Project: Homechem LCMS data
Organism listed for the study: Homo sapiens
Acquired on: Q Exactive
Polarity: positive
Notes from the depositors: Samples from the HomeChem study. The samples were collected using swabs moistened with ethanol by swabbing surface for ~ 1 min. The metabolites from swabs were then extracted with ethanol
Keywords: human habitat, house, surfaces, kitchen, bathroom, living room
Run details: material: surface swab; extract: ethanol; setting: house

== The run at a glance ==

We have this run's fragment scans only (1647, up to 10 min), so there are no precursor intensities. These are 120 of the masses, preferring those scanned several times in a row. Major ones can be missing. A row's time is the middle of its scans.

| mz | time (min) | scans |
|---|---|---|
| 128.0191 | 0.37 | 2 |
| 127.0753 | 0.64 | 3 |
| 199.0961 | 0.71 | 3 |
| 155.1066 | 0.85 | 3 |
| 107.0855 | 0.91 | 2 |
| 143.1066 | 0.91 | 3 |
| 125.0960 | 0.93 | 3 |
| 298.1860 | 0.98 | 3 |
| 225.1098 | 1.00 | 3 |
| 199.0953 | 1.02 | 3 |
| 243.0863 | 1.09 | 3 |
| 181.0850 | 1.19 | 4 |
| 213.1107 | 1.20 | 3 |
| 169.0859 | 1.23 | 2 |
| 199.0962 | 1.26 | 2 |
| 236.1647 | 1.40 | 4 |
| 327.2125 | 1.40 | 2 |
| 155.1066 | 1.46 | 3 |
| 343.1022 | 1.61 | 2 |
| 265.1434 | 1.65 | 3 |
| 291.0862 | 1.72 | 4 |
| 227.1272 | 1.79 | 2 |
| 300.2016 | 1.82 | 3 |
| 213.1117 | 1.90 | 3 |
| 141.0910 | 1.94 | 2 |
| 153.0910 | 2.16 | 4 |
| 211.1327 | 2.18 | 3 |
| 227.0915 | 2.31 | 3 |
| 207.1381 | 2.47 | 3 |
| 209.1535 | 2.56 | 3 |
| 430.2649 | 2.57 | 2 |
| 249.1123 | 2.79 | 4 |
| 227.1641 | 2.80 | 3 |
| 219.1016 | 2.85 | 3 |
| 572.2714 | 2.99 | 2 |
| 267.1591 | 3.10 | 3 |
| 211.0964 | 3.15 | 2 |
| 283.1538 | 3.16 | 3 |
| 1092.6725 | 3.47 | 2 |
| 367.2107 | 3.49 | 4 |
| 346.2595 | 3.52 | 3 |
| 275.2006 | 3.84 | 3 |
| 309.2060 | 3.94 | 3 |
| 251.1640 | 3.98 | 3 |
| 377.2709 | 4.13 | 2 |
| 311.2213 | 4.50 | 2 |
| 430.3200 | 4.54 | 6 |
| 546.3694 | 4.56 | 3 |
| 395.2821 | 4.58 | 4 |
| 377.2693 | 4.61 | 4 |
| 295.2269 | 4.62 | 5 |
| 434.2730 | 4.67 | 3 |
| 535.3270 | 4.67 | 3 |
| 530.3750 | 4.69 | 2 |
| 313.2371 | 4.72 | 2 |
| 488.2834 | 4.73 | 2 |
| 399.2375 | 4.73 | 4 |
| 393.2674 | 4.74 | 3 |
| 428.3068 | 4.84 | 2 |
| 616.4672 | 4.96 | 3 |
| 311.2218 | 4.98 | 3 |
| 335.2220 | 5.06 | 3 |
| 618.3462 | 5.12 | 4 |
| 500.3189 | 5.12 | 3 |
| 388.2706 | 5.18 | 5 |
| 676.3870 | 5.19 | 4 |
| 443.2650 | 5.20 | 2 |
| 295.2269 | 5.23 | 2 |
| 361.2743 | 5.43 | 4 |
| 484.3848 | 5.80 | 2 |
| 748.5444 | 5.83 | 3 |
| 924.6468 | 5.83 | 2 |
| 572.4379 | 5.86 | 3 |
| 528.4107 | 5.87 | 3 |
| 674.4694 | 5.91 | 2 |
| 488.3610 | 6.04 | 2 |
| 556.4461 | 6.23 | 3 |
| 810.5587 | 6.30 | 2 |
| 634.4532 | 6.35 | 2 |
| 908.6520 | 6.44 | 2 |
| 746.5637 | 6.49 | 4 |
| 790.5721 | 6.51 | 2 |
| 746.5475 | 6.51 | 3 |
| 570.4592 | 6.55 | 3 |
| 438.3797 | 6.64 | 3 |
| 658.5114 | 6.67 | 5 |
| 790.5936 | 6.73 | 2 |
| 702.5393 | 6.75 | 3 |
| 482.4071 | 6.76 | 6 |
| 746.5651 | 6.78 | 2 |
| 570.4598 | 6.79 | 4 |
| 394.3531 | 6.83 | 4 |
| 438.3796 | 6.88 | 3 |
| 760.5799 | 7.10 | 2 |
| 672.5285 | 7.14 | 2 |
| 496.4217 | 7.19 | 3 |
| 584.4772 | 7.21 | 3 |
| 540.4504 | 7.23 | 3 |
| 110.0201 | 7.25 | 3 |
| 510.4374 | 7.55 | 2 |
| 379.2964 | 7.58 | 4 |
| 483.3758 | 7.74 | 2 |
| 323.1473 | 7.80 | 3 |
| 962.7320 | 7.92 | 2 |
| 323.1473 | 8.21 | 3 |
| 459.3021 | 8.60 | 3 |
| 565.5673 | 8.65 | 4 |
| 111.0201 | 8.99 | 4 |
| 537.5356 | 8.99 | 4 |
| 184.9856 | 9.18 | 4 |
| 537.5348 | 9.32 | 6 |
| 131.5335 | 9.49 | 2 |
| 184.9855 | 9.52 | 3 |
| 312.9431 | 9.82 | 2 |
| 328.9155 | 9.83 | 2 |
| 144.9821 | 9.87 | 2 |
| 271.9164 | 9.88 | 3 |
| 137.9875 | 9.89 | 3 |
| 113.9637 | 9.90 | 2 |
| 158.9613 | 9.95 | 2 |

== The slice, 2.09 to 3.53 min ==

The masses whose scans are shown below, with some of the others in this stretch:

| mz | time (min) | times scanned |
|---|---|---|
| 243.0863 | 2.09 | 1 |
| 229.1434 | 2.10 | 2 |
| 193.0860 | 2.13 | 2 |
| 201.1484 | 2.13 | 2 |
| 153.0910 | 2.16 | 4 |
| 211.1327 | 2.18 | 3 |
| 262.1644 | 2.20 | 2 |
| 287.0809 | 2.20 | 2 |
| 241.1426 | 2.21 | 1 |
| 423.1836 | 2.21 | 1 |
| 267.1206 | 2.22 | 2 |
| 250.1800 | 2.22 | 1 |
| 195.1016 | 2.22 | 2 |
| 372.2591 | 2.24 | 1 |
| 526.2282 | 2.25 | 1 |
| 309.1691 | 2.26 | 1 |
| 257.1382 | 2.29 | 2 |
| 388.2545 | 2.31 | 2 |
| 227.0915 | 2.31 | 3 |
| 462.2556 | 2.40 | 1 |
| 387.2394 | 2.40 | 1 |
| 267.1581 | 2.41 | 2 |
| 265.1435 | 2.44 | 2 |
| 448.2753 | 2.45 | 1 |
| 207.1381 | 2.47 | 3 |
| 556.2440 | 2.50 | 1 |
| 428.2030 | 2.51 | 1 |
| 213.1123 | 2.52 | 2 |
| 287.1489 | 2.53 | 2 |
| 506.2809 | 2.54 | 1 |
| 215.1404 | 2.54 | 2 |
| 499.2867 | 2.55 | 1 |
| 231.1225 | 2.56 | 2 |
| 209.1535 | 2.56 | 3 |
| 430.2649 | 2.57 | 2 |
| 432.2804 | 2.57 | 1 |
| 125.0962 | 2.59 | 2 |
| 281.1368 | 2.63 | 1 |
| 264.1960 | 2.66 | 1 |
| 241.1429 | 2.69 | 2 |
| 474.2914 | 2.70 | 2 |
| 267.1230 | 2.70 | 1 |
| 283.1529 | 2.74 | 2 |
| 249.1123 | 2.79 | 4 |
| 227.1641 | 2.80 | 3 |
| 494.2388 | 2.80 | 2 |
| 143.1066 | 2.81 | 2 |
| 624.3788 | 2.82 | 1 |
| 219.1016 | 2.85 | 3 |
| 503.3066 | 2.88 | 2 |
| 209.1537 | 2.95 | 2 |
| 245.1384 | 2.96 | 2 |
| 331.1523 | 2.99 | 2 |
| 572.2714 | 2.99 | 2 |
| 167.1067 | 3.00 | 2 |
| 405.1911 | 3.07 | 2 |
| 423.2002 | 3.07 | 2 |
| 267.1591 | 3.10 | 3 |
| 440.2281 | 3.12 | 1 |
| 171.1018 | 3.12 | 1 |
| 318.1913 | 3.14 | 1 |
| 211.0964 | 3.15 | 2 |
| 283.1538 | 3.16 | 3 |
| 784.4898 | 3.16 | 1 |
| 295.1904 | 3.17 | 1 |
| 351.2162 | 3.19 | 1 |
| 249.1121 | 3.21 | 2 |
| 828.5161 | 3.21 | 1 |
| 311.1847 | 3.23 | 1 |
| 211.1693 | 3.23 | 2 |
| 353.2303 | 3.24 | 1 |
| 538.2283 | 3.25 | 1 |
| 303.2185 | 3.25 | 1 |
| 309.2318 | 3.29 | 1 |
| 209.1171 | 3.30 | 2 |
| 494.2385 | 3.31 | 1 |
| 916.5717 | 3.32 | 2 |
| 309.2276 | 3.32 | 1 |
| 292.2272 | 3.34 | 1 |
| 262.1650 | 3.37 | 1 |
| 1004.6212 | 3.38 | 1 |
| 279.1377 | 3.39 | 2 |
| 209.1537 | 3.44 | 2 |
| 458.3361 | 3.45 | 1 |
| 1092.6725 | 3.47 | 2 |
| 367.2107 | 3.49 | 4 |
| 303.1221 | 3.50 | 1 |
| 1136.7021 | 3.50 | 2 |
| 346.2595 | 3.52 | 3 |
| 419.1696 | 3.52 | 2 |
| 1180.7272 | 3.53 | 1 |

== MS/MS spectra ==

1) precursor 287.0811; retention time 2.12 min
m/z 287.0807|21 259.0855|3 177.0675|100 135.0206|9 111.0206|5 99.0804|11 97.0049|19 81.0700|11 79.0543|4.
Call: Likely CCC1(COP(C)(=O)OC)COP(C)(=O)OC1 (C9H20O6P2, [M+H]+). (p = 0.78). Class: Organooxygen compounds.
Peak assignments:
- 79.0543 = C6H7+
- 81.0700 = C6H9+
- 97.0049 = CH6O3P+
- 99.0804 = C6H11O+
- 111.0206 = C2H8O3P+
- 135.0206 = C4H8O3P+
- 177.0675 = C7H14O3P+ (piece *CC1(CC)COP(C)(=O)OC1)
- 287.0807 = C9H21O6P2+ precursor
Candidates for C9H20O6P2 [M+H]+, with the chance of each:
- CCC1(COP(C)(=O)OC)COP(C)(=O)OC1 0.78
- none of these 0.22

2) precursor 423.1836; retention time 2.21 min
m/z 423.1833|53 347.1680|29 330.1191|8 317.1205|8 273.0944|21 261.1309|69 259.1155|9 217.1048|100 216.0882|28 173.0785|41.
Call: Ion formula probably C16H32NaO11+. (p = 0.64).
Peak assignments:
- 173.0785 = C6H14NaO4+
- 217.1048 = C8H18NaO5+
- 259.1155 = C10H20NaO6+
- 261.1309 = C10H22NaO6+
- 273.0944 = C10H18NaO7+
- 317.1205 = C12H22NaO8+
- 347.1680 = C14H28NaO8+ loss of C2H4O3
- 423.1833 = C16H32NaO11+ precursor
Candidates for C16H32O11 [M+Na]+, with the chance of each:
- OCCOCC1OC(OCCO)C(OCCO)C(OCCO)C1OCCO 0.28
- OCCOCCOCCOCCOCCOC1OC(CO)C(O)C(O)C1O (in silico) 0.04
- none of these 0.68

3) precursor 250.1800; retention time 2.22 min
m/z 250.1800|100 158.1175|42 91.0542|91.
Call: Ion C15H24NO2+, likely [M]+ of C15H24NO2; structure open. (p = 0.91).
Peak assignments:
- 91.0542 = C7H7+
- 158.1175 = C8H16NO2+ loss of C7H8
- 250.1800 = C15H24NO2+ precursor
Candidates, with the chance of each:
- C[N+](C)(CCCCCC(=O)O)Cc1ccccc1 as [M]+ (in silico) 0.21
- 8-(benzylamino)octanoic acid, O=C(O)CCCCCCCNCc1ccccc1 as [M+H]+ 0.03
- none of these 0.76

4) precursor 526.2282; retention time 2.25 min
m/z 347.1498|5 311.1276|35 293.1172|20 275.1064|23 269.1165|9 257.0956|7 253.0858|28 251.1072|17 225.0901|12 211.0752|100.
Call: Ion C25H36NO11+, likely [M+NH4]+ of C25H32O11; structure open. (p = 0.96). Class: Diarylheptanoids.
Peak assignments:
- 211.0752 = C14H11O2+
- 225.0901 = C15H13O2+
- 251.1072 = C17H15O2+
- 253.0858 = C16H13O3+
- 257.0956 = C19H13O+
- 269.1165 = C17H17O3+
- 275.1064 = C19H15O2+
- 347.1498 = C19H23O6+

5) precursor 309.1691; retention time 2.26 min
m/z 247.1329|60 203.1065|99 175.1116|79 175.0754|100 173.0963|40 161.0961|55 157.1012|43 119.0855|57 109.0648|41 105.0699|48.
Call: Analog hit: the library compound | C=C1C(=O)OC2C1CCC(C)C(CCC(=O)O)C2(C)O | [M+H-H2O]+ | delta +44.0262 | +C2H4O. 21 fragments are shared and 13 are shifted. That gives C17H25O5+. The formula is firmer than the structure.
Peak assignments:
- 105.0699 = C8H9+
- 119.0855 = C9H11+
- 157.1012 = C12H13+
- 161.0961 = C11H13O+
- 173.0963 = C12H13O+
- 175.1116 = C12H15O+
- 203.1065 = C13H15O2+
- 247.1329 = C15H19O3+ loss of C2H6O2

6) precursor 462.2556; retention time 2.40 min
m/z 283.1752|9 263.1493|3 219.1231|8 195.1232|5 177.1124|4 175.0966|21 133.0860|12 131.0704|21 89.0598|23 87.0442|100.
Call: By mass alone: 133.0860 C6H13O3+, 131.0704 C6H11O3+, 89.0598 C4H9O2+, 87.0442 C4H7O2+.

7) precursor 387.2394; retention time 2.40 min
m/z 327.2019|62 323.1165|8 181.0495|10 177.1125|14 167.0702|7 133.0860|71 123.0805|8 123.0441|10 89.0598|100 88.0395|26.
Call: By mass alone: 133.0860 C6H13O3+, 123.0805 C8H11O+, 123.0441 C7H7O2+, 89.0598 C4H9O2+, 88.0395 C3H6NO2+.

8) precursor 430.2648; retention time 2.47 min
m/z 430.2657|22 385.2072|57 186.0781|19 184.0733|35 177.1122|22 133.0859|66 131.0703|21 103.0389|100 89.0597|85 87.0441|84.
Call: Tentative formulas, best first: C18H40NO10+, score 0.52. If C18H40NO10+: fragment formulas: 385.2072 C16H33O10+, 177.1122 C8H17O4+, 133.0859 C6H13O3+, 131.0703 C6H11O3+, 103.0389 C4H7O3+, 89.0597 C4H9O2+, 87.0441 C4H7O2+. Neutral losses: C2H7N to 385.2072.

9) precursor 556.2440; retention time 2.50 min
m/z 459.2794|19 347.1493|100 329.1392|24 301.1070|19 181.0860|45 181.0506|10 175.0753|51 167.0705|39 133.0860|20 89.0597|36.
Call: By mass alone: 167.0705 C9H11O3+, 133.0860 C6H13O3+, 89.0597 C4H9O2+.

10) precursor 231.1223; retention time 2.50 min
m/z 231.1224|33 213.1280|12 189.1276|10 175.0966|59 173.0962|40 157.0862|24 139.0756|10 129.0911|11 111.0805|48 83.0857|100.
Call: Ion formula C11H19O5+; adduct and structure open. A better scan would help confirm this. (p = 0.90).
Peak assignments:
- 83.0857 = C6H11+
- 111.0805 = C7H11O+
- 129.0911 = C7H13O2+
- 139.0756 = C8H11O2+ loss of C3H8O3
- 157.0862 = C8H13O3+ loss of C3H6O2
- 175.0966 = C8H15O4+ loss of C3H4O
- 231.1224 = C11H19O5+ precursor
Candidates for C11H18O5 [M+H]+, with the chance of each:
- 8-(oxiran-2-ylmethoxy)-8-oxooctanoic acid, O=C(O)CCCCCCC(=O)OCC1CO1 0.20
- none of these 0.80

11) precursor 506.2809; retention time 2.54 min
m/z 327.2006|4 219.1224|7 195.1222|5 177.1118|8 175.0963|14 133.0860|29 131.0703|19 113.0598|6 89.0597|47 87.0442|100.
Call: Tentative formulas, best first: C20H44NO13+, score 0.43. By mass alone: 133.0860 C6H13O3+, 131.0703 C6H11O3+, 113.0598 C6H9O2+, 89.0597 C4H9O2+, 87.0442 C4H7O2+.

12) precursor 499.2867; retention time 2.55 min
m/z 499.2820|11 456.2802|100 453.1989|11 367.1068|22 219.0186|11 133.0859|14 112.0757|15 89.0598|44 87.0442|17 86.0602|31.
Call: Neutral losses: HNCO to 456.2802. By mass alone: 133.0859 C6H13O3+, 112.0757 C6H10NO+, 89.0598 C4H9O2+, 87.0442 C4H7O2+, 86.0602 C4H8NO+.

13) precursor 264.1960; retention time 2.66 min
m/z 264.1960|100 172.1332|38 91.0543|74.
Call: Ion C16H26NO2+, likely [M+H]+ of C16H25NO2; structure open. (p = 0.87).
Peak assignments:
- 91.0543 = C7H7+
- 172.1332 = C9H18NO2+ loss of C7H8
- 264.1960 = C16H26NO2+ precursor

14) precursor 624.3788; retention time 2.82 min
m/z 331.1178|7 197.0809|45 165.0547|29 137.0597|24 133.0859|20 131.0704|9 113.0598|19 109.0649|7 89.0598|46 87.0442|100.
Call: By mass alone: 133.0859 C6H13O3+, 131.0704 C6H11O3+, 113.0598 C6H9O2+, 109.0649 C7H9O+, 89.0598 C4H9O2+, 87.0442 C4H7O2+.

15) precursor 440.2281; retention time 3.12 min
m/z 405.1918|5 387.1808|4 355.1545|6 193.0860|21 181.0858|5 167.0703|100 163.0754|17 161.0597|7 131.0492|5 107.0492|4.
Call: [M+NH4]+ of C22H30O8; best candidate, uncertain: 5,5'-Dimethoxysecoisolariciresinol, COc1cc(CC(CO)C(CO)Cc2cc(OC)c(O)c(OC)c2)cc(OC)c1O. (p = 0.54). Class: Dibenzylbutane lignans.
Peak assignments:
- 131.0492 = C9H7O+
- 161.0597 = C10H9O2+
- 163.0754 = C10H11O2+
- 167.0703 = C9H11O3+
- 181.0858 = C10H13O3+
- 193.0860 = C11H13O3+
- 355.1545 = C21H23O5+
- 387.1808 = C22H27O6+ loss of 2 H2O + NH3
- 405.1918 = C22H29O7+ loss of H2O + NH3
Candidates for C22H30O8 [M+NH4]+, with the chance of each:
- 5,5'-Dimethoxysecoisolariciresinol, COc1cc(CC(CO)C(CO)Cc2cc(OC)c(O)c(OC)c2)cc(OC)c1O 0.54
- none of these 0.46

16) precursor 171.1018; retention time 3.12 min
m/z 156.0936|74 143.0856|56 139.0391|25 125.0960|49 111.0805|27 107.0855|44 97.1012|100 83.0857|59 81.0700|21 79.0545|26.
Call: Ion C9H15O3+, likely [M+H]+ of C9H14O3; structure open. (p = 0.76).
Peak assignments:
- 79.0545 = C6H7+ loss of C3H8O3
- 81.0700 = C6H9+ loss of C3H6O3
- 83.0857 = C6H11+ loss of C3H4O3
- 97.1012 = C7H13+ loss of C2H2O3
- 107.0855 = C8H11+ loss of CH2O2 + H2O
- 111.0805 = C7H11O+ loss of C2H4O2
- 125.0960 = C8H13O+ loss of CH2O2

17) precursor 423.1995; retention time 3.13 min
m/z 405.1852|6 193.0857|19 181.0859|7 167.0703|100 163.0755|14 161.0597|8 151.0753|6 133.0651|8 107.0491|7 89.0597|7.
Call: Elutes with scan 15, and together they fit one molecule, C22H30O8, as [M+NH4]+ there and [M+H]+ here. [M+H]+ of C22H30O8; best candidate, uncertain: 5,5'-Dimethoxysecoisolariciresinol, COc1cc(CC(CO)C(CO)Cc2cc(OC)c(O)c(OC)c2)cc(OC)c1O. (p = 0.54). Class: Dibenzylbutane lignans.
Peak assignments:
- 89.0597 = C4H9O2+
- 107.0491 = C7H7O+
- 133.0651 = C9H9O+
- 151.0753 = C9H11O2+
- 161.0597 = C10H9O2+
- 163.0755 = C10H11O2+
- 167.0703 = C9H11O3+
- 181.0859 = C10H13O3+
- 193.0857 = C11H13O3+
Candidates for C22H30O8 [M+H]+, with the chance of each:
- 5,5'-Dimethoxysecoisolariciresinol, COc1cc(CC(CO)C(CO)Cc2cc(OC)c(O)c(OC)c2)cc(OC)c1O 0.54
- COc1cc(CC(O)C(O)CC(O)CCc2cc(OC)c(O)c(OC)c2)ccc1O 0.04
- none of these 0.42

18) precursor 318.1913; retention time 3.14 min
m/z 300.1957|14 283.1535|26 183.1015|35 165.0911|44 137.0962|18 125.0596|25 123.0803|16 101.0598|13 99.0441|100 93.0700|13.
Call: Ion C15H28NO6+, likely [M+NH4]+ of C15H24O6; structure open. (p = 0.90).
Peak assignments:
- 93.0700 = C7H9+
- 99.0441 = C5H7O2+
- 101.0598 = C5H9O2+
- 123.0803 = C8H11O+
- 125.0596 = C7H9O2+
- 137.0962 = C9H13O+
- 165.0911 = C10H13O2+
- 183.1015 = C10H15O3+
- 283.1535 = C15H23O5+ loss of H2O + NH3

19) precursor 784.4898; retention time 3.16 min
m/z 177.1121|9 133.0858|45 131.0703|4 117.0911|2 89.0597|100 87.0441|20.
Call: Likely HO-PEG17-OH, OCCOCCOCCOCCOCCOCCOCCOCCOCCOCCOCCOCCOCCOCCOCCOCCOCCO (C34H70O18, [M+NH4]+). (p = 0.87). Class: Organooxygen compounds.
Peak assignments:
- 87.0441 = C4H7O2+
- 89.0597 = C4H9O2+ (piece *CCOCCO)
- 133.0858 = C6H13O3+ (piece *CCOCCOCCO)
- 177.1121 = C8H17O4+ (piece *CCOCCOCCOCCO)
Candidates for C34H70O18 [M+NH4]+, with the chance of each:
- HO-PEG17-OH, OCCOCCOCCOCCOCCOCCOCCOCCOCCOCCOCCOCCOCCOCCOCCOCCOCCO 0.87
- none of these 0.13

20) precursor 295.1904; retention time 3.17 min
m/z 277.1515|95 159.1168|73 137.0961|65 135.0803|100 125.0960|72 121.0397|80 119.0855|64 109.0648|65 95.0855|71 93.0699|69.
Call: Ion C17H27O4+, likely [M+H]+ of C17H26O4; structure open. (p = 0.79).
Peak assignments:
- 93.0699 = C7H9+
- 95.0855 = C7H11+
- 109.0648 = C7H9O+
- 119.0855 = C9H11+
- 125.0960 = C8H13O+
- 135.0803 = C9H11O+
- 137.0961 = C9H13O+
- 159.1168 = C12H15+

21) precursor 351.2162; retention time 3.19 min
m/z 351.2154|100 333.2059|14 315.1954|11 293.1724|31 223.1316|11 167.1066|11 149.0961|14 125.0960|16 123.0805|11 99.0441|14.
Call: Ion formula C20H31O5+; adduct and structure open. (p = 1.00).
Peak assignments:
- 99.0441 = C5H7O2+
- 123.0805 = C8H11O+
- 125.0960 = C8H13O+
- 149.0961 = C10H13O+
- 167.1066 = C10H15O2+
- 315.1954 = C20H27O3+ loss of 2 H2O
- 333.2059 = C20H29O4+ loss of H2O
- 351.2154 = C20H31O5+ precursor

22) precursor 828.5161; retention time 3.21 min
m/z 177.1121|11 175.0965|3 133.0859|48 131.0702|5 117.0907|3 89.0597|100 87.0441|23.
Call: Likely OCCOCCOCCOCCOCCOCCOCCOCCOCCOCCOCCOCCOCCOCCOCCOCCOCCOCCO (C36H74O19, [M+NH4]+). (p = 0.70). Class: Organooxygen compounds.
Peak assignments:
- 87.0441 = C4H7O2+
- 89.0597 = C4H9O2+ (piece *CCOCCO)
- 131.0702 = C6H11O3+
- 133.0859 = C6H13O3+ (piece *CCOCCOCCO)
- 177.1121 = C8H17O4+ (piece *CCOCCOCCOCCO)
Candidates for C36H74O19 [M+NH4]+, with the chance of each:
- OCCOCCOCCOCCOCCOCCOCCOCCOCCOCCOCCOCCOCCOCCOCCOCCOCCOCCO 0.70
- none of these 0.30

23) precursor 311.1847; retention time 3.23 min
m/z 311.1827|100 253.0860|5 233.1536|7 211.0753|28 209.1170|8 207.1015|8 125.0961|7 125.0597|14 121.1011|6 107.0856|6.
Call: Likely calcium adduct ion: CaC11H31N2O5+. (p = 0.59)

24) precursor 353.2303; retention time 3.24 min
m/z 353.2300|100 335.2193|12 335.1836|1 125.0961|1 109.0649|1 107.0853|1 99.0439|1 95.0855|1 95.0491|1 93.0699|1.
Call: Tentatively the lipid FA 18:1;O3 (C18H34O5, [M+Na]+). (p = 0.54).
Peak assignments:
- 93.0699 = C7H9+
- 95.0491 = C6H7O+
- 95.0855 = C7H11+
- 99.0439 = C5H7O2+
- 107.0853 = C8H11+
- 109.0649 = C7H9O+
- 125.0961 = C8H13O+
- 335.2193 = C18H32NaO4+ loss of H2O
- 353.2300 = C18H34NaO5+ precursor

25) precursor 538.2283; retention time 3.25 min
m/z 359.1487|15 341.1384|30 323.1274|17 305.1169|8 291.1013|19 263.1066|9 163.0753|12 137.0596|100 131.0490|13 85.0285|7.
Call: Tentatively Matairesinoside, COc1cc(CC2COC(=O)C2Cc2ccc(OC3OC(CO)C(O)C(O)C3O)c(OC)c2)ccc1O or a related isomer (C26H32O11, [M+NH4]+). (p = 0.52).
Peak assignments:
- 85.0285 = C4H5O2+
- 131.0490 = C9H7O+
- 137.0596 = C8H9O2+
- 163.0753 = C10H11O2+
- 263.1066 = C18H15O2+
- 291.1013 = C19H15O3+
- 341.1384 = C20H21O5+
- 359.1487 = C20H23O6+

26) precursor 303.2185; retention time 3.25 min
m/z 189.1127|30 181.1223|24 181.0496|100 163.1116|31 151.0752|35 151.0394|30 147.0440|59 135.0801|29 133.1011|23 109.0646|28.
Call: Unknown.

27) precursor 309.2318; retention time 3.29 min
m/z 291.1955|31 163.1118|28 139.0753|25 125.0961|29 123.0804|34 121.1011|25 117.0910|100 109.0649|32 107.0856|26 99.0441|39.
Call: By mass alone: 121.1011 C9H13+, 117.0910 C6H13O2+, 109.0649 C7H9O+, 107.0856 C8H11+, 99.0441 C5H7O2+.

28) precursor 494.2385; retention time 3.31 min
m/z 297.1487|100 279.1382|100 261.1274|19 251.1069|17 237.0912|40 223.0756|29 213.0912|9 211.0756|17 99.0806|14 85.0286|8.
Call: Ion formula C25H36NO9+; adduct and structure open. (p = 1.00).
Peak assignments:
- 85.0286 = C4H5O2+
- 99.0806 = C6H11O+
- 211.0756 = C14H11O2+
- 213.0912 = C14H13O2+
- 223.0756 = C15H11O2+
- 237.0912 = C16H13O2+
- 251.1069 = C17H15O2+
- 261.1274 = C19H17O+
- 297.1487 = C19H21O3+

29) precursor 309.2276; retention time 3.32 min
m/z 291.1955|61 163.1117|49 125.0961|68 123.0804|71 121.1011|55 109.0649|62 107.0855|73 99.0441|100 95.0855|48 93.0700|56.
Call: Ion C15H33O6+, likely [M+H]+ of C15H32O6; structure open. A better scan would help confirm this. (p = 0.85).
Peak assignments:
- 93.0700 = C7H9+
- 95.0855 = C7H11+
- 99.0441 = C5H7O2+
- 107.0855 = C8H11+
- 109.0649 = C7H9O+
- 121.1011 = C9H13+
- 123.0804 = C8H11O+
- 125.0961 = C8H13O+
- 163.1117 = C11H15O+

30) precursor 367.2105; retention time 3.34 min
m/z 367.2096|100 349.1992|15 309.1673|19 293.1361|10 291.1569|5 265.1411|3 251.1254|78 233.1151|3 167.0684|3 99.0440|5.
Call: Likely magnesium adduct ion: MgC16H36O5Cl+. (p = 0.67)

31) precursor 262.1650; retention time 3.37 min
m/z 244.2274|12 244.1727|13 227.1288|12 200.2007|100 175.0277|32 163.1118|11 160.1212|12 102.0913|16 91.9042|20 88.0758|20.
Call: Ion formula probably C12H24NO5+. A better scan would help confirm this.

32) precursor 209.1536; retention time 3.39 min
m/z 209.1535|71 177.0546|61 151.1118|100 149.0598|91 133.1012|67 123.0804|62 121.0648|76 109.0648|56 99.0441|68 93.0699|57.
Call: Ion C13H21O2+, likely [M+H]+ of C13H20O2; structure open. (p = 0.86).
Peak assignments:
- 93.0699 = C7H9+
- 99.0441 = C5H7O2+
- 109.0648 = C7H9O+
- 121.0648 = C8H9O+ loss of C5H12O
- 123.0804 = C8H11O+ loss of C5H10O
- 133.1012 = C10H13+ loss of C3H8O2
- 151.1118 = C10H15O+ loss of C3H6O
- 209.1535 = C13H21O2+ precursor

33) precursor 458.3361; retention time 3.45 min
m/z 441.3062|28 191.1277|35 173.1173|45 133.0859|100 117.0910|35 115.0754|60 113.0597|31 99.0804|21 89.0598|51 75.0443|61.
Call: By mass alone: 173.1173 C9H17O3+, 133.0859 C6H13O3+, 117.0910 C6H13O2+, 115.0754 C6H11O2+, 113.0597 C6H9O2+, 99.0804 C6H11O+, 89.0598 C4H9O2+, 75.0443 C3H7O2+.

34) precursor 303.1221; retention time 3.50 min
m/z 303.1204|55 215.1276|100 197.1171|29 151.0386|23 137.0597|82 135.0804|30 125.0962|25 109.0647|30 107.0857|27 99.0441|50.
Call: Tentative formulas, best first: C17H19O5+, score 0.85. If C17H19O5+: fragments: 151.0386 C8H7O3+, 137.0597 C8H9O2+, 135.0804 C9H11O+, 125.0962 C8H13O+, 109.0647 C7H9O+, 107.0857 C8H11+, 99.0441 C5H7O2+.

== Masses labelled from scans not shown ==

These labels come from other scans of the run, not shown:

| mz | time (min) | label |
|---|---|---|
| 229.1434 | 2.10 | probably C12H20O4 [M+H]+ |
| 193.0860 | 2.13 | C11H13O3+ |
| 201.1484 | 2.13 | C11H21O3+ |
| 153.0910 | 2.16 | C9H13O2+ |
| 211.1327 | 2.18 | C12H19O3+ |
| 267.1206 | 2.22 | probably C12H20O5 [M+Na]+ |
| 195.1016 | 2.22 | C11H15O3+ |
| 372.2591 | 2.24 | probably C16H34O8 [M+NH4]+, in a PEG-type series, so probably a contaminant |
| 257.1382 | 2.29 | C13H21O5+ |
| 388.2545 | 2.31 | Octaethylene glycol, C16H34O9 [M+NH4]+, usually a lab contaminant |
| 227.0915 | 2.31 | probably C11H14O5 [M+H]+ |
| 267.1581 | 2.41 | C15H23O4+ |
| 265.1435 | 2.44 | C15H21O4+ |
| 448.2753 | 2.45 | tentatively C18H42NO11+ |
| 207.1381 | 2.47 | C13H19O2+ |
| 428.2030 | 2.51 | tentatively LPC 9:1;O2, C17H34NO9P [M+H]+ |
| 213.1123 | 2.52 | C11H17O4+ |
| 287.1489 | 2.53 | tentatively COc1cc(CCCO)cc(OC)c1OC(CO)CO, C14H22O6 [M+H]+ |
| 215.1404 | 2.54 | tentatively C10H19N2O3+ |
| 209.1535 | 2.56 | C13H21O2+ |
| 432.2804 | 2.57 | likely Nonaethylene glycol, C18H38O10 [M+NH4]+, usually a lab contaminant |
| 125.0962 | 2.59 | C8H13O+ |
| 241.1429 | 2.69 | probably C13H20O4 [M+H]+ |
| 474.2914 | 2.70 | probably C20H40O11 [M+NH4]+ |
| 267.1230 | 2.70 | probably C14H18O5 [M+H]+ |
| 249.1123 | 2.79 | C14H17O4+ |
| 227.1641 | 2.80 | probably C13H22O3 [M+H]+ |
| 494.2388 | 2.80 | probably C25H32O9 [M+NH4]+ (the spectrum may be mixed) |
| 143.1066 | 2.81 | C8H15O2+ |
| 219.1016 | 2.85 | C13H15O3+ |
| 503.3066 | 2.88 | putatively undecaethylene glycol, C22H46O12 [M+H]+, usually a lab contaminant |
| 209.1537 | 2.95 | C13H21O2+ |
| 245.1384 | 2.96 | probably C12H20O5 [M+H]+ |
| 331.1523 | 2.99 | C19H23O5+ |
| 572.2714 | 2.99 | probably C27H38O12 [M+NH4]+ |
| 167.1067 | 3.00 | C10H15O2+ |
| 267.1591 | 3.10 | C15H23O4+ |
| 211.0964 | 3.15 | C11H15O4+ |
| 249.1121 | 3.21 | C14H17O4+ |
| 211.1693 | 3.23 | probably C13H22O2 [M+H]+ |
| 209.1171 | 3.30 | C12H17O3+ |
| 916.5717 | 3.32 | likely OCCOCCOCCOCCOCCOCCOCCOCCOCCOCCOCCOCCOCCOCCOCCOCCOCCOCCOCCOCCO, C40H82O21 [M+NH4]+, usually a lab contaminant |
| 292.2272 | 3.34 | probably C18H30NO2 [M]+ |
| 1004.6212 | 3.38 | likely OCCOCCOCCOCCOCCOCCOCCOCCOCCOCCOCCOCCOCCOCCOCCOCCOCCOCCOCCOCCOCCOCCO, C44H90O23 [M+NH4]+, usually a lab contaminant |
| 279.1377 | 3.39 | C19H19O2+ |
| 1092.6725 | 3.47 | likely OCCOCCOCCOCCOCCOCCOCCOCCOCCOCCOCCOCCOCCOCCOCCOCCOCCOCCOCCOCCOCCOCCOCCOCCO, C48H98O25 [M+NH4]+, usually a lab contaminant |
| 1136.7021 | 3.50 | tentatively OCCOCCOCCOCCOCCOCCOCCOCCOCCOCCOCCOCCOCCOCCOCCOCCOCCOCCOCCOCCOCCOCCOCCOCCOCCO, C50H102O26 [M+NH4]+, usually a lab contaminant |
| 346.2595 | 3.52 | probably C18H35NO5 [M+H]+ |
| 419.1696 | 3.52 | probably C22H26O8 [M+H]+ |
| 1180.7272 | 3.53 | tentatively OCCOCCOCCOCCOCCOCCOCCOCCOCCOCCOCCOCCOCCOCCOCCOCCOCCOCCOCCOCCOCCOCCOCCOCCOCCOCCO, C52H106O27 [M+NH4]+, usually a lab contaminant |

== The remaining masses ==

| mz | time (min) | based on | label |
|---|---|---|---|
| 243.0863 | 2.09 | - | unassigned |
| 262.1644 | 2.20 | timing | probably [M+NH4]+ of the molecule that gives 267.1206 (C12H20O5) |
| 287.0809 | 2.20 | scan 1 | likely CCC1(COP(C)(=O)OC)COP(C)(=O)OC1, C9H20O6P2 [M+H]+, usually a lab contaminant |
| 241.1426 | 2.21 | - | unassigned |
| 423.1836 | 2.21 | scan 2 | tentatively C16H32NaO11+ |
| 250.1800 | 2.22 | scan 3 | probably C15H24NO2 [M]+ |
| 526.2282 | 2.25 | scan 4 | probably C25H32O11 [M+NH4]+ |
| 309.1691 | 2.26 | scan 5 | C17H25O5+ |
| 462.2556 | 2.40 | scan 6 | unassigned |
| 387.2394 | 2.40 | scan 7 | unassigned |
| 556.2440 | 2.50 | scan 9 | unassigned |
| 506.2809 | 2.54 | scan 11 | unassigned |
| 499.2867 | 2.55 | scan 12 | unassigned |
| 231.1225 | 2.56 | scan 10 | probably C11H19O5+ |
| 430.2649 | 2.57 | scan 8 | unassigned |
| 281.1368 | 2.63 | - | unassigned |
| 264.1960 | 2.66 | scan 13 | probably C16H25NO2 [M+H]+ |
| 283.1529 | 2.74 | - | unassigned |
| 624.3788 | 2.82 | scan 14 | unassigned |
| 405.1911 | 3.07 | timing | probably [M+H-H2O]+ of the molecule that gives 423.2002 (tentatively 5,5'-Dimethoxysecoisolariciresinol) |
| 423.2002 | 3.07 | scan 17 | tentatively 5,5'-Dimethoxysecoisolariciresinol, C22H30O8 [M+H]+ |
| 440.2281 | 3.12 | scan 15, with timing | probably [M+NH4]+ of the molecule that gives 423.2002 (tentatively 5,5'-Dimethoxysecoisolariciresinol) |
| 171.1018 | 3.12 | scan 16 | probably C9H14O3 [M+H]+ |
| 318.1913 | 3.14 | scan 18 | probably C15H24O6 [M+NH4]+ |
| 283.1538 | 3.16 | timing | probably [M+H-H2O]+ of the molecule that gives 318.1913 (C15H24O6) |
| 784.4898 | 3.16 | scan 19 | likely HO-PEG17-OH, C34H70O18 [M+NH4]+, usually a lab contaminant |
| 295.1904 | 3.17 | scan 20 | probably C17H26O4 [M+H]+ |
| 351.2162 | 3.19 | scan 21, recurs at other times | C20H31O5+ (perhaps background, or a peak's tail) |
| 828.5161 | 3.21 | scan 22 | likely OCCOCCOCCOCCOCCOCCOCCOCCOCCOCCOCCOCCOCCOCCOCCOCCOCCOCCO, C36H74O19 [M+NH4]+, usually a lab contaminant |
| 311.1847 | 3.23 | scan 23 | probably a calcium adduct ion |
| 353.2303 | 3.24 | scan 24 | tentatively FA 18:1;O3, C18H34O5 [M+Na]+ |
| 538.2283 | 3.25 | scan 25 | tentatively Matairesinoside or an isomer, C26H32O11 [M+NH4]+ |
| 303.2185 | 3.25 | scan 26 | unassigned |
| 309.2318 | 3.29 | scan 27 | unassigned |
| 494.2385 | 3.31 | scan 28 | C25H36NO9+ |
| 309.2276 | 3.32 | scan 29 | probably C15H32O6 [M+H]+ |
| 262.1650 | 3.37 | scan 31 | tentatively C12H24NO5+ |
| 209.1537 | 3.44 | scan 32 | probably C13H20O2 [M+H]+ |
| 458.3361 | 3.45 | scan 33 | unassigned |
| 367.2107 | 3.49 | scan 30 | probably a magnesium adduct ion |
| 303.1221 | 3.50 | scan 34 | unassigned |

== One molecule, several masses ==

- At 2.22 min, 2 masses probably come from one molecule, C12H20O5: 267.1206 [M+Na]+ and 262.1644 [M+NH4]+.
- At 3.07 min, 3 masses probably come from one molecule, tentatively 5,5'-Dimethoxysecoisolariciresinol (C22H30O8): 423.2002 [M+H]+, 440.2281 [M+NH4]+ and 405.1911 [M+H-H2O]+.
- At 3.14 min, 2 masses probably come from one molecule, C15H24O6: 318.1913 [M+NH4]+ and 283.1538 [M+H-H2O]+.